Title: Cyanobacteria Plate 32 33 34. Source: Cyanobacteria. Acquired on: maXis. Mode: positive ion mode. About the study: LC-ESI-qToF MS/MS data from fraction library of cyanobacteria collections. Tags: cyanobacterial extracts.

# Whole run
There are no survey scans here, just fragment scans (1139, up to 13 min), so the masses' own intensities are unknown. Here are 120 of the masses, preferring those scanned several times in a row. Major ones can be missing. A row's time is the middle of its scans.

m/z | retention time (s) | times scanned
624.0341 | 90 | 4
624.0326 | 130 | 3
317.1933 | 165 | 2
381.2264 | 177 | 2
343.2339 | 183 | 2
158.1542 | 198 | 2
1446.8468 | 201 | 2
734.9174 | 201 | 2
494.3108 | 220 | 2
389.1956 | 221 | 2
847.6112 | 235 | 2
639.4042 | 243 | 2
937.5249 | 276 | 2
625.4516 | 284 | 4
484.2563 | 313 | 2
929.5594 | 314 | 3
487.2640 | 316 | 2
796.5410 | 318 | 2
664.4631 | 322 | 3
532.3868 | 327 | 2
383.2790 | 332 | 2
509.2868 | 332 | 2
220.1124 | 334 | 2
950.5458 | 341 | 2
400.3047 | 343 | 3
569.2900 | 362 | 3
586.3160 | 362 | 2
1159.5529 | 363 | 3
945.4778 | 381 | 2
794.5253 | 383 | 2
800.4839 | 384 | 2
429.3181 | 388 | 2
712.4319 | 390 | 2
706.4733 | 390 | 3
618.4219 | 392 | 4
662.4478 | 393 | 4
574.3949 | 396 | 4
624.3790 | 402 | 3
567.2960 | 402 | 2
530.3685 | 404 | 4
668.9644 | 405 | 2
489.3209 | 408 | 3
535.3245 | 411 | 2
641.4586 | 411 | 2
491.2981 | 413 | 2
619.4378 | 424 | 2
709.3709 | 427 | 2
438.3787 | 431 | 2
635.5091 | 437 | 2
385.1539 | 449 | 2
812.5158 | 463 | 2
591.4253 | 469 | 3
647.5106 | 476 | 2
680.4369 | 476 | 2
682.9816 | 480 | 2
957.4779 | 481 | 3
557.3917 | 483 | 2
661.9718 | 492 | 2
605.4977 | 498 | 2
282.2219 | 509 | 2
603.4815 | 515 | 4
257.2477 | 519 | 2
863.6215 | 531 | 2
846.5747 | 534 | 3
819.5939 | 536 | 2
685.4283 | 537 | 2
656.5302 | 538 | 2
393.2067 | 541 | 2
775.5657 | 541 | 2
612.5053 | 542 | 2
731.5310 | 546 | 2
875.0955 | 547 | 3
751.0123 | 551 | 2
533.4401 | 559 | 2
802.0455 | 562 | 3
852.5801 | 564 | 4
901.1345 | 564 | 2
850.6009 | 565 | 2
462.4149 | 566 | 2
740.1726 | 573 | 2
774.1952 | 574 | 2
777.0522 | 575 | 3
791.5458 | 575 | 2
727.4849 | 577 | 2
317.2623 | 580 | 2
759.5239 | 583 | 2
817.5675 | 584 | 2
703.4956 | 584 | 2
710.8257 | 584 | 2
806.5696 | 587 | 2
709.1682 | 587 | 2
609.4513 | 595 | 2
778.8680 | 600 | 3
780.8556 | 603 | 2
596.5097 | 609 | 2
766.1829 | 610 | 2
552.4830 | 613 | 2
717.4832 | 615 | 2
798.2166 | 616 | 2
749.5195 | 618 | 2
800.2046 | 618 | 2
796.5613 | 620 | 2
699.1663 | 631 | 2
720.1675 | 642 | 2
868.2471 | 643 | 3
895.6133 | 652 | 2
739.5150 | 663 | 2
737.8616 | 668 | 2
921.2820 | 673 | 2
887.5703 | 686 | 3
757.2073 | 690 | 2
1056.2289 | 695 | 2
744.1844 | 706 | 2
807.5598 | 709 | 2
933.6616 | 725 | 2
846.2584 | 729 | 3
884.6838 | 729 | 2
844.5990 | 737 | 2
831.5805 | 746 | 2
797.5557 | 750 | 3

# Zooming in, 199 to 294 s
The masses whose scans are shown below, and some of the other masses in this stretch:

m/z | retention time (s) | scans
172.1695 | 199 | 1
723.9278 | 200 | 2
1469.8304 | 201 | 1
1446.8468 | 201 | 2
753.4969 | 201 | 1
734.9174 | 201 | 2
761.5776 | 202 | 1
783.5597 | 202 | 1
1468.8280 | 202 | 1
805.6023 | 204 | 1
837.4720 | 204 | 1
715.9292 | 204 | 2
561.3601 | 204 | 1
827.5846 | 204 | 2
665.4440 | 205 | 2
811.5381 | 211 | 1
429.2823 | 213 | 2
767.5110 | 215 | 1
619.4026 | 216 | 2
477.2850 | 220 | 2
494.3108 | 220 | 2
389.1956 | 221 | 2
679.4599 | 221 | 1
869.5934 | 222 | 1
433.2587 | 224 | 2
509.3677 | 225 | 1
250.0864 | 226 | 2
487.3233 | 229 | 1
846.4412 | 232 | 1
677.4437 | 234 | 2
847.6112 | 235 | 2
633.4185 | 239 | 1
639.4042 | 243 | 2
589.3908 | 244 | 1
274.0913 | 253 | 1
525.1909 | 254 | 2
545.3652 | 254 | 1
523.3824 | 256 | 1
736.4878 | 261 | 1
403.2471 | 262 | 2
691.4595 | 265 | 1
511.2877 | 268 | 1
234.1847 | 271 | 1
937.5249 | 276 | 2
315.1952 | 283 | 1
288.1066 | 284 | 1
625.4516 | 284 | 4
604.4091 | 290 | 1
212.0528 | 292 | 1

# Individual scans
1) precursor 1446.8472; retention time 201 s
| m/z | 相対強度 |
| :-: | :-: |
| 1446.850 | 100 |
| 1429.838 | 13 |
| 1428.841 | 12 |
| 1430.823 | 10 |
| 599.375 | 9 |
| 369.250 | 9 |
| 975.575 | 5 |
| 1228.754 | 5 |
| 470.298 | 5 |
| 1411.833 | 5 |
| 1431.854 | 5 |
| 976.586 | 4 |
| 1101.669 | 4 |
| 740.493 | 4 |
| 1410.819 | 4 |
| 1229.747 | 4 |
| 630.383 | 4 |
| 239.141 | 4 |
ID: Tentatively Trichormamide B, CCCCCCCC1CC(=O)NC(C(C)CC)C(=O)NC(C(O)C(C)C)C(=O)NC(CCO)C(=O)NC(C(O)C(C)C)C(=O)NC(CCC(N)=O)C(=O)N(C)C(C(C)CC)C(=O)NC(CO)C(=O)NC(C(C)O)C(=O)N2CCCC2C(=O)NC(Cc2ccc(O)cc2)C(=O)NC(C(C)O)C(=O)N1 or a related isomer (C69H115N13O20, [M+H]+). Estimated probability 0.58.
Ranked candidates for C69H115N13O20 [M+H]+: Trichormamide B, CCCCCCCC1CC(=O)NC(C(C)CC)C(=O)NC(C(O)C(C)C)C(=O)NC(CCO)C(=O)NC(C(O)C(C)C)C(=O)NC(CCC(N)=O)C(=O)N(C)C(C(C)CC)C(=O)NC(CO)C(=O)NC(C(C)O)C(=O)N2CCCC2C(=O)NC(Cc2ccc(O)cc2)C(=O)NC(C(C)O)C(=O)N1: 0.21 | none of these: 0.79
Annotated peaks: 1446.850 precursor | 1430.823 C69H114N12O20+• | 1429.838 C69H115N13O19+• | 1428.841 C69H114N13O19+ loss of H2O | 1411.833 C69H113N13O18+• | 1410.819 C69H112N13O18+ loss of 2 H2O | 239.141 C15H17N3+•

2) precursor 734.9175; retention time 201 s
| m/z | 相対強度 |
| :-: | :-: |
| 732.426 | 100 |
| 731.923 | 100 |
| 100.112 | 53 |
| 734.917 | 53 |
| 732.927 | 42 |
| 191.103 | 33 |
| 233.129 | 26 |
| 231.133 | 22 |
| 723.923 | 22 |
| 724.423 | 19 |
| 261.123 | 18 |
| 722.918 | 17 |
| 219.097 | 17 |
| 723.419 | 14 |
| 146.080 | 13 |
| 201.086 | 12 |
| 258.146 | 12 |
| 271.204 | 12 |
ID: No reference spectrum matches. Formula: undetermined. By mass alone: 100.112 C6H14N+.

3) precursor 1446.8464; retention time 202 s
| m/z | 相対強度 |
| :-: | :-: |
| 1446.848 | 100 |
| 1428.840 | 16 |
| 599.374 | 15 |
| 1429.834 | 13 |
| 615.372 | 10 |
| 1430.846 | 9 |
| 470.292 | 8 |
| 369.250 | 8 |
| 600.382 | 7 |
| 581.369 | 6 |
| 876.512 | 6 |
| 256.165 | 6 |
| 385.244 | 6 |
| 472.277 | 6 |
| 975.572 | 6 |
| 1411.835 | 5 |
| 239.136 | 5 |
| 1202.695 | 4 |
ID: Ion formula probably C69H116N13O20+. Estimated probability 0.77.
Ranked candidates for C69H115N13O20 [M+H]+: Trichormamide B, CCCCCCCC1CC(=O)NC(C(C)CC)C(=O)NC(C(O)C(C)C)C(=O)NC(CCO)C(=O)NC(C(O)C(C)C)C(=O)NC(CCC(N)=O)C(=O)N(C)C(C(C)CC)C(=O)NC(CO)C(=O)NC(C(C)O)C(=O)N2CCCC2C(=O)NC(Cc2ccc(O)cc2)C(=O)NC(C(C)O)C(=O)N1: 0.18 | none of these: 0.82
Annotated peaks: 1446.848 precursor | 1429.834 C69H115N13O19+• | 1428.840 C69H114N13O19+ loss of H2O | 1411.835 C69H113N13O18+• | 256.165 C12H22N3O3+

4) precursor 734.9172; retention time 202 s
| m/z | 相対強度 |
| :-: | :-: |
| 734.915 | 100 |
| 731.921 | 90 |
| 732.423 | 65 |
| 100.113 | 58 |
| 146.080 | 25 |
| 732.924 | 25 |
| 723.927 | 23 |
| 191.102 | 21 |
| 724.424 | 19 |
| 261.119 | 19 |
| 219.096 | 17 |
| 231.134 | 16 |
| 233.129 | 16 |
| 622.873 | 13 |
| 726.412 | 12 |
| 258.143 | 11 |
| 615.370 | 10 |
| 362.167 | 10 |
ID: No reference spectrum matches. Formula: undetermined. By mass alone: 146.080 C6H12NO3+, 100.113 C6H14N+.

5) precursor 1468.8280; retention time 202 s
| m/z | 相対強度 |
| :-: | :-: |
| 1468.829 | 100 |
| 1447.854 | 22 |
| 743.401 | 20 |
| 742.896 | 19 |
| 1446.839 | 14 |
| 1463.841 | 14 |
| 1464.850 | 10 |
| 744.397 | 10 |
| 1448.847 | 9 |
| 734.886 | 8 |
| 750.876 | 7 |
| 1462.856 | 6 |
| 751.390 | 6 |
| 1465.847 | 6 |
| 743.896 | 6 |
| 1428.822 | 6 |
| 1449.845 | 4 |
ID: Elutes with scan 1, and together they fit one molecule, C69H115N13O20, as [M+H]+ there and [M+Na]+ here. The ion is then C69H115N13NaO20+.

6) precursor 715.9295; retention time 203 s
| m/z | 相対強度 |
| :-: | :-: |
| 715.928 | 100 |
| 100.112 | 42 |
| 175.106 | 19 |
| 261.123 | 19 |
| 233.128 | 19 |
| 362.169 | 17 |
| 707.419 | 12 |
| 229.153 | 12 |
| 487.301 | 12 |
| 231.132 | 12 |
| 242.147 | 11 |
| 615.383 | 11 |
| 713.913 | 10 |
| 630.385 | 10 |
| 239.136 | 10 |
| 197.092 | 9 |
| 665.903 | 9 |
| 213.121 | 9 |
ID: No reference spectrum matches. Formula: undetermined. By mass alone: 100.112 C6H14N+.

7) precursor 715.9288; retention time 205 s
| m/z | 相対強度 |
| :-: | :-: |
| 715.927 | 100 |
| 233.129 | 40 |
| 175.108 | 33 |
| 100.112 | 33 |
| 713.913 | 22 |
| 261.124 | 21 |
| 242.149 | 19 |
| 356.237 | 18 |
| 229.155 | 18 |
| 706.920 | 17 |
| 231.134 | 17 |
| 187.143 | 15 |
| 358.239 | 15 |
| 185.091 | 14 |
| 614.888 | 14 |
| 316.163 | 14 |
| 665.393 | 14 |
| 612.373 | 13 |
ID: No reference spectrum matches. Formula: undetermined. By mass alone: 100.112 C6H14N+.

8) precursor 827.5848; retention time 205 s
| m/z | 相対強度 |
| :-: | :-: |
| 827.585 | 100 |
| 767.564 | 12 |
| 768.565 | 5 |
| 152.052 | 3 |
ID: Ion formula probably C44H84NaO12+. Another ion of the same compound would help confirm this. Estimated probability 0.72.
Annotated peaks: 827.585 precursor | 767.564 C42H80NaO10+ loss of C2H4O2

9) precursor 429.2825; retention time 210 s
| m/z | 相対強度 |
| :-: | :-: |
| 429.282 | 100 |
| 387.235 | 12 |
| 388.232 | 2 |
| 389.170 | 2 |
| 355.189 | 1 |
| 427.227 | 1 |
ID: C21H42NaO7+; most likely C21H42O7 as [M+Na]+. No structure assigned. Estimated probability 0.85. Class: Organooxygen compounds. Another ion of the same compound would help confirm this.
Annotated peaks: 429.282 precursor | 387.235 C18H36NaO7+ loss of C3H6

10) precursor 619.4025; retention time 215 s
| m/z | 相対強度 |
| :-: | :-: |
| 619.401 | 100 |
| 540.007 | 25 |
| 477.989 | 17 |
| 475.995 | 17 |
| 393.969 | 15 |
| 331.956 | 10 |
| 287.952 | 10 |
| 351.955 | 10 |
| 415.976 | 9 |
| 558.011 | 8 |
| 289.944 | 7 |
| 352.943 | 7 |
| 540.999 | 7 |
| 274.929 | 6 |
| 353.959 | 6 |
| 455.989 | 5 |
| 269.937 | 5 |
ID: Ion formula probably C30H60NaO11+.

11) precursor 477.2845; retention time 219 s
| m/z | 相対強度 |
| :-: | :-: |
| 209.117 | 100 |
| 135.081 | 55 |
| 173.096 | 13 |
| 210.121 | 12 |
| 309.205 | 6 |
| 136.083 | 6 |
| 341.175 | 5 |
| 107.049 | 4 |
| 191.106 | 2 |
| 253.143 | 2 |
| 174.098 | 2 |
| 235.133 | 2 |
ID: [M+H]+ of C27H40O7, probably CCCCOCCOCC(O)COc1ccc(C(C)(C)c2ccc(OCC(O)CO)cc2)cc1. Estimated probability 0.74.
Ranked candidates for C27H40O7 [M+H]+: CCCCOCCOCC(O)COc1ccc(C(C)(C)c2ccc(OCC(O)CO)cc2)cc1: 0.74 | none of these: 0.26
Annotated peaks: 309.205 C18H29O4+ | 209.117 C12H17O3+ | 173.096 C12H13O+ | 135.081 C9H11O+

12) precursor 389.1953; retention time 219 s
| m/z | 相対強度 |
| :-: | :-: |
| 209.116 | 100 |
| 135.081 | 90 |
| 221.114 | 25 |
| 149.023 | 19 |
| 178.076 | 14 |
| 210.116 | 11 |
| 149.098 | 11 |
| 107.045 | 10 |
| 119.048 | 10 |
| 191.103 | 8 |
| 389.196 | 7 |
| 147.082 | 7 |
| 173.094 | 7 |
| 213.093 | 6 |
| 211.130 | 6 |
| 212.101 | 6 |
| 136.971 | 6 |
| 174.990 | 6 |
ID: Ion formula probably C20H30NaO6+. A better scan would help confirm this. Estimated probability 0.61.
Annotated peaks: 389.196 precursor | 221.114 C11H18NaO3+ | 211.130 C10H20NaO3+ | 173.094 C10H14NaO+ | 149.023 C8H5O3+ | 135.081 C9H11O+ | 119.048 C6H8NaO+

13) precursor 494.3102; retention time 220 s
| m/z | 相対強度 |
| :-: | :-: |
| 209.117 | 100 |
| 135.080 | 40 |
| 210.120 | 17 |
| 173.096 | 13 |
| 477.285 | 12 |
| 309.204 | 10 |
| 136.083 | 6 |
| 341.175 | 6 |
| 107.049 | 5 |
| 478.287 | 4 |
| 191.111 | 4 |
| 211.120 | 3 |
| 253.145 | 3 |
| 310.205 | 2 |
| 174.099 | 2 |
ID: Appears at about the same time as scan 11, and the two masses fit one molecule, C27H40O7, as [M+H]+ there and [M+NH4]+ here. [M+NH4]+ of C27H40O7, probably CCCCOCCOCC(O)COc1ccc(C(C)(C)c2ccc(OCC(O)CO)cc2)cc1. Estimated probability 0.77. Class: Benzene and substituted derivatives.
Ranked candidates for C27H40O7 [M+NH4]+: CCCCOCCOCC(O)COc1ccc(C(C)(C)c2ccc(OCC(O)CO)cc2)cc1: 0.77 | none of these: 0.23
Annotated peaks: 477.285 C27H41O7+ loss of NH3 | 309.204 C18H29O4+ | 209.117 C12H17O3+ | 173.096 C12H13O+ | 135.080 C9H11O+ | 107.049 C7H7O+

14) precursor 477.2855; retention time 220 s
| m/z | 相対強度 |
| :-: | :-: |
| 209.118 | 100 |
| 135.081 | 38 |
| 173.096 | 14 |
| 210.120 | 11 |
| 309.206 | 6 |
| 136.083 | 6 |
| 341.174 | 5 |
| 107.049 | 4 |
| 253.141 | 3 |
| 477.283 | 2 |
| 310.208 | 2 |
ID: [M+H]+ of C27H40O7, probably CCCCOCCOCC(O)COc1ccc(C(C)(C)c2ccc(OCC(O)CO)cc2)cc1. Estimated probability 0.74. Class: Benzene and substituted derivatives.
Ranked candidates for C27H40O7 [M+H]+: CCCCOCCOCC(O)COc1ccc(C(C)(C)c2ccc(OCC(O)CO)cc2)cc1: 0.74 | none of these: 0.26
Annotated peaks: 477.283 precursor | 309.206 C18H29O4+ | 209.118 C12H17O3+ | 173.096 C12H13O+ | 135.081 C9H11O+ | 107.049 C7H7O+

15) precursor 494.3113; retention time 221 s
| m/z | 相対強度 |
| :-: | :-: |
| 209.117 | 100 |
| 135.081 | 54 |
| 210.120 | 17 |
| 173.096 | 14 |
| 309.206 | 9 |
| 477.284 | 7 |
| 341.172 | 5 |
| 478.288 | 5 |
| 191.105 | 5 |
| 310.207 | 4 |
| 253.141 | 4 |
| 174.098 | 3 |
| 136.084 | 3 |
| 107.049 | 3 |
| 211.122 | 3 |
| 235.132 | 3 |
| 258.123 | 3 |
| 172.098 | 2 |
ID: Appears at about the same time as scan 11, and together they fit one molecule, C27H40O7, as [M+H]+ there and [M+NH4]+ here. [M+NH4]+ of C27H40O7, probably CCCCOCCOCC(O)COc1ccc(C(C)(C)c2ccc(OCC(O)CO)cc2)cc1. Estimated probability 0.77.
Ranked candidates for C27H40O7 [M+NH4]+: CCCCOCCOCC(O)COc1ccc(C(C)(C)c2ccc(OCC(O)CO)cc2)cc1: 0.77 | none of these: 0.23
Annotated peaks: 477.284 C27H41O7+ loss of NH3 | 309.206 C18H29O4+ | 209.117 C12H17O3+ | 173.096 C12H13O+ | 135.081 C9H11O+

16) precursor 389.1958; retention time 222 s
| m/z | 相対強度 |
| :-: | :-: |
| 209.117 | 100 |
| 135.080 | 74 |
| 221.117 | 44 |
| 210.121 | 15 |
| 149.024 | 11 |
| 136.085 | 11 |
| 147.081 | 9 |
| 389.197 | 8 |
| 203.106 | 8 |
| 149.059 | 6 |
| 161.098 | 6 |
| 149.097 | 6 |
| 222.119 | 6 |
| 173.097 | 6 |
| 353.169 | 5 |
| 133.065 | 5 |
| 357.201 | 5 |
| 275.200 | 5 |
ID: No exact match. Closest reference: Bisphenol A (2,3-dihydroxypropyl) glycidyl ether, CC(C)(c1ccc(OCC(O)CO)cc1)c1ccc(OCC2CO2)cc1 ([M+H]+ 359.1853), shifted by +30.0106 (+CH2O). Formula C22H28O6, [M+H]+. The formula is firmer than the structure.
Annotated peaks: 389.197 precursor | 221.117 C13H17O3+ | 209.117 C12H17O3+ | 203.106 C13H15O2+ | 173.097 C12H13O+ | 135.080 C9H11O+ | 133.065 C9H9O+

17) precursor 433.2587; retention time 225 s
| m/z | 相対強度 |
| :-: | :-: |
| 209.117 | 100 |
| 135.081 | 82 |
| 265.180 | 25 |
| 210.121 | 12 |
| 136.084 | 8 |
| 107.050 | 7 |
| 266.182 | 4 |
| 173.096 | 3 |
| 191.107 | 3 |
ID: Tentatively CCCCOCC(O)COc1ccc(C(C)(C)c2ccc(OCC(O)CO)cc2)cc1 (C25H36O6, [M+H]+). Estimated probability 0.52. Class: Benzene and substituted derivatives.
Ranked candidates for C25H36O6 [M+H]+: CCCCOCC(O)COc1ccc(C(C)(C)c2ccc(OCC(O)CO)cc2)cc1: 0.52 | CC(C)COCC(O)COc1ccc(C(C)(C)c2ccc(OCC(O)CO)cc2)cc1 (in silico): 0.03 | none of these: 0.45
Annotated peaks: 265.180 C16H25O3+ | 209.117 C12H17O3+ | 135.081 C9H11O+ | 107.050 C7H7O+

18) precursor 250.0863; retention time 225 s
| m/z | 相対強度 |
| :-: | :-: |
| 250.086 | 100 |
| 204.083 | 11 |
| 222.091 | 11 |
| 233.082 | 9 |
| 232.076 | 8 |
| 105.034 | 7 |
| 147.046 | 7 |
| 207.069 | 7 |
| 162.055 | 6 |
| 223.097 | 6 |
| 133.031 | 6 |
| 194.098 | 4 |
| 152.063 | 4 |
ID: C16H12NO2+; most likely C16H11NO2 as [M+H]+. No structure assigned. Estimated probability 0.94.
Ranked candidates for C16H11NO2 [M+H]+: 2-Anilino-1,4-naphthoquinone, O=C1C=C(Nc2ccccc2)C(=O)c2ccccc21: 0.26 | none of these: 0.74
Annotated peaks: 250.086 precursor | 233.082 C16H11NO+• | 232.076 C16H10NO+ loss of H2O | 222.091 C15H12NO+ loss of CO | 207.069 C14H9NO+• | 162.055 C9H8NO2+ loss of C7H4 | 152.063 C12H8+• | 105.034 C7H5O+

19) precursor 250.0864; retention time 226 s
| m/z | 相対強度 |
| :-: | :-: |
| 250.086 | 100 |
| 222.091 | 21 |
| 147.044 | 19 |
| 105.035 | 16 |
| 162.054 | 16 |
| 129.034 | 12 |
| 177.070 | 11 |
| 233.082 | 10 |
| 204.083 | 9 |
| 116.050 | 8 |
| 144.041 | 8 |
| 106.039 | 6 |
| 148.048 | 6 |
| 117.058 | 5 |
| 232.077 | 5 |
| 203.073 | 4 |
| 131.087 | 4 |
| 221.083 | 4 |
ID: [M+H]+ of C16H11NO2, probably 2-phenyliminonaphthalene-1,4-dione, O=C1CC(=Nc2ccccc2)C(=O)c2ccccc21. Estimated probability 0.85. Class: Naphthalenes.
Ranked candidates for C16H11NO2 [M+H]+: 2-phenyliminonaphthalene-1,4-dione, O=C1CC(=Nc2ccccc2)C(=O)c2ccccc21: 0.85 | none of these: 0.15
Annotated peaks: 250.086 precursor | 233.082 C16H11NO+• | 232.077 C16H10NO+ loss of H2O | 222.091 C15H12NO+ loss of CO | 221.083 C15H11NO+• | 203.073 C15H9N+• | 177.070 C14H9+ loss of C2H3NO2 | 162.054 C9H8NO2+ loss of C7H4 | 147.044 C9H7O2+ | 129.034 C9H5O+ | 117.058 C8H7N+• | 116.050 C8H6N+

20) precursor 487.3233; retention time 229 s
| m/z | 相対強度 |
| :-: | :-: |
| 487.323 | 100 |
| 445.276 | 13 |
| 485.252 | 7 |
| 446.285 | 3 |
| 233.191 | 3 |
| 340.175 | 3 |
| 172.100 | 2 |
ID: C24H48NaO8+; most likely C24H48O8 as [M+Na]+. No structure assigned. Another ion of the same compound would help confirm this. Estimated probability 0.84.
Annotated peaks: 487.323 precursor | 445.276 C21H42NaO8+ loss of C3H6 | 233.191 C16H25O+

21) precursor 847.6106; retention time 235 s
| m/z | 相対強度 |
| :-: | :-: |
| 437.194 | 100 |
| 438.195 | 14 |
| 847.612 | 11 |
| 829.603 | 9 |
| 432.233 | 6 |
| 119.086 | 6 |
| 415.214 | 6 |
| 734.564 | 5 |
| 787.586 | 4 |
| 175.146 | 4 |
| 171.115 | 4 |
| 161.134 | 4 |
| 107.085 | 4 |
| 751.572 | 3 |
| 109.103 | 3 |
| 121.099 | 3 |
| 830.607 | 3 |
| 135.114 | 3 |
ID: Ion formula probably C46H87O13+. A better scan would help confirm this.

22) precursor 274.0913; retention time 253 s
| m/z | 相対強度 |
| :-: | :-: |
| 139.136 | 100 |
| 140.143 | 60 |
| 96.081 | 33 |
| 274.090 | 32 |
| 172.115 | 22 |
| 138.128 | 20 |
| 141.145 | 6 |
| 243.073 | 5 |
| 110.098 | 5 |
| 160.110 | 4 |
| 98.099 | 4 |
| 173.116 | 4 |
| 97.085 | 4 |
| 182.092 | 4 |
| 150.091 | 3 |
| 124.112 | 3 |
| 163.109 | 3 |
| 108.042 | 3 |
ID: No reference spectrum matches. Formula: undetermined. By mass alone: 96.081 C6H10N+.

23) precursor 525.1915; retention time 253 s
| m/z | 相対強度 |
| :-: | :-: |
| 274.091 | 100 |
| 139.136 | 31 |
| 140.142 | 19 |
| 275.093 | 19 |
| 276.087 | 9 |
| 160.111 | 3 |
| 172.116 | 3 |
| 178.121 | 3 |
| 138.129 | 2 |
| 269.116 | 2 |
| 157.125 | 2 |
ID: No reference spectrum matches. Ranked ion formulas (unconfirmed): C28H28F3N4OS+, score 0.13.

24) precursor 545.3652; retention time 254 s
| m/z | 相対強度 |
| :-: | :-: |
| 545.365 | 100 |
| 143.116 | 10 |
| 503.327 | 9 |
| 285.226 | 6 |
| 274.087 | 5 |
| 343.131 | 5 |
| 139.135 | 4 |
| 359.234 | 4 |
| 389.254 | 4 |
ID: Ion formula C27H54NaO9+; adduct and structure open. Another ion of the same compound would help confirm this.

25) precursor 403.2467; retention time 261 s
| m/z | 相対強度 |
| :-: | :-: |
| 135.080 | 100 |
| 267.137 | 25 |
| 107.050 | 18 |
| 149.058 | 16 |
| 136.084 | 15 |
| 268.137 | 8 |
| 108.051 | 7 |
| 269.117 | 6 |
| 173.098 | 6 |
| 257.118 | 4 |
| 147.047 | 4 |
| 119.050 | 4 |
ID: Ion formula probably C24H35O5+. Estimated probability 0.61.
Annotated peaks: 257.118 C16H17O3+ | 135.080 C9H11O+ | 107.050 C7H7O+

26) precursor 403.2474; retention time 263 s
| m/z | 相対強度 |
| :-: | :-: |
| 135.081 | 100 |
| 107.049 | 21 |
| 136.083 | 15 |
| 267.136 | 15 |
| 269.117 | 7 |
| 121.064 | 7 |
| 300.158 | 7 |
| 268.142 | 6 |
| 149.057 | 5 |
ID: Ion formula probably C24H35O5+. Estimated probability 0.61.
Annotated peaks: 135.081 C9H11O+ | 107.049 C7H7O+

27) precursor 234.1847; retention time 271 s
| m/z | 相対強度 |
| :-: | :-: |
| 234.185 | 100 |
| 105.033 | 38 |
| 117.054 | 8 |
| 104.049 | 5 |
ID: C15H24NO+; most likely C15H23NO as [M+H]+. No structure assigned. Estimated probability 0.91. Class: Benzene and substituted derivatives.
Ranked candidates for C15H23NO [M+H]+: N,N-dibutylbenzamide, CCCCN(CCCC)C(=O)c1ccccc1: 0.28 | N-(6-methylheptyl)benzamide, CC(C)CCCCCNC(=O)c1ccccc1: 0.06 | N-(5-methylheptyl)benzamide, CCC(C)CCCCNC(=O)c1ccccc1: 0.06 | none of these: 0.60
Annotated peaks: 234.185 precursor | 105.033 C7H5O+ | 104.049 C7H6N+

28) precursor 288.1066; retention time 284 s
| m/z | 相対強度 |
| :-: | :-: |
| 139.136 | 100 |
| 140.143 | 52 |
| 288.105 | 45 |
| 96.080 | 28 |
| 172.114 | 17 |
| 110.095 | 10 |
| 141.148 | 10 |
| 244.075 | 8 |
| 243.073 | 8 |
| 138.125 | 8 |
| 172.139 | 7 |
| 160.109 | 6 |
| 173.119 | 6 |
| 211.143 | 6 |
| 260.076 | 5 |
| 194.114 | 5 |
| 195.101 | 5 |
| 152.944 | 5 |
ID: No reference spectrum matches. Ranked ion formulas (unconfirmed): C16H18NO2S+, score 0.19; C12H18NO7+, score 0.17. By mass alone: 96.080 C6H10N+.

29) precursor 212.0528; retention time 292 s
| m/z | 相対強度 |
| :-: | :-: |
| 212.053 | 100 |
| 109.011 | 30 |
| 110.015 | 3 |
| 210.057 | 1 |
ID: Ion formula C13H10NS+; adduct and structure open. Estimated probability 1.00. Class: Benzothiazoles.
Annotated peaks: 212.053 precursor | 109.011 C6H5S+

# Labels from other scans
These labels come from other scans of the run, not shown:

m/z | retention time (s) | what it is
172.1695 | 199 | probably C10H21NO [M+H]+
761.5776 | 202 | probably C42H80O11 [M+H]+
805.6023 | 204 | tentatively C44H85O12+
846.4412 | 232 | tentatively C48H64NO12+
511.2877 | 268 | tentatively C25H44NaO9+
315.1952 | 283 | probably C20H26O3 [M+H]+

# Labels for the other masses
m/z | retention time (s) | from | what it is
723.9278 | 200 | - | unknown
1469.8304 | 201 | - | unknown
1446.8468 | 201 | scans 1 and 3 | tentatively Trichormamide B or an isomer, C69H115N13O20 [M+H]+
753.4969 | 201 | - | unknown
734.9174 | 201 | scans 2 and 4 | unknown
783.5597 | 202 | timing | probably [M+Na]+ of the molecule that gives 761.5776 (C42H80O11)
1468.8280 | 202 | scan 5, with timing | probably [M+Na]+ of the molecule that gives 1446.8468 (tentatively Trichormamide B or an isomer)
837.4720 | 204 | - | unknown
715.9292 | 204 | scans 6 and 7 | unknown
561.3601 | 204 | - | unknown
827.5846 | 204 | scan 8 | tentatively C44H84NaO12+
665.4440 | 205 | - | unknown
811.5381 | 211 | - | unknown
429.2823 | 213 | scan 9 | probably C21H42O7 [M+Na]+
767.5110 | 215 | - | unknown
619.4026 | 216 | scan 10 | tentatively C30H60NaO11+
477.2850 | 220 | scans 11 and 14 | likely CCCCOCCOCC(O)COc1ccc(C(C)(C)c2ccc(OCC(O)CO)cc2)cc1, C27H40O7 [M+H]+, usually a lab contaminant
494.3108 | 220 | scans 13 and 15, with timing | probably [M+NH4]+ of the molecule that gives 477.2850 (C27H40O7), usually a lab contaminant
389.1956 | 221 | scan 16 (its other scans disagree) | probably C22H28O6 [M+H]+
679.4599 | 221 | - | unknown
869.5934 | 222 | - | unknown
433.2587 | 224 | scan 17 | tentatively CCCCOCC(O)COc1ccc(C(C)(C)c2ccc(OCC(O)CO)cc2)cc1, C25H36O6 [M+H]+
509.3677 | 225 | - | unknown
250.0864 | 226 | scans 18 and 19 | likely 2-phenyliminonaphthalene-1,4-dione, C16H11NO2 [M+H]+
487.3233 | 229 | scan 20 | probably C24H48O8 [M+Na]+
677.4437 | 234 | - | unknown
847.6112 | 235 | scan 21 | tentatively C46H87O13+
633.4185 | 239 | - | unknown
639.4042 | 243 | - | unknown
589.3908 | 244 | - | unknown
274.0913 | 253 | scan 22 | unknown
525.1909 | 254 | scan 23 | unknown
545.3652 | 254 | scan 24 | probably C27H54NaO9+
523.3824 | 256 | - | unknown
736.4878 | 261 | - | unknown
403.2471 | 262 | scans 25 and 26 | tentatively C24H35O5+
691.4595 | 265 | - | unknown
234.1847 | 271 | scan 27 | probably C15H23NO [M+H]+
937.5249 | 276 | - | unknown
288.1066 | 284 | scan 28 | unknown
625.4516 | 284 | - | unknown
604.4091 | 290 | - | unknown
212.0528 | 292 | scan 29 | C13H10NS+

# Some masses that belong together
- At 201 s, 2 masses probably come from one molecule, tentatively Trichormamide B or an isomer (C69H115N13O20): 1446.8468 [M+H]+ and 1468.8280 [M+Na]+.
- At 202 s, 2 masses probably come from one molecule, C42H80O11: 761.5776 [M+H]+ and 783.5597 [M+Na]+.
- At 220 s, 2 masses probably come from one molecule, likely CCCCOCCOCC(O)COc1ccc(C(C)(C)c2ccc(OCC(O)CO)cc2)cc1 (C27H40O7), usually a lab contaminant: 477.2850 [M+H]+ and 494.3108 [M+NH4]+.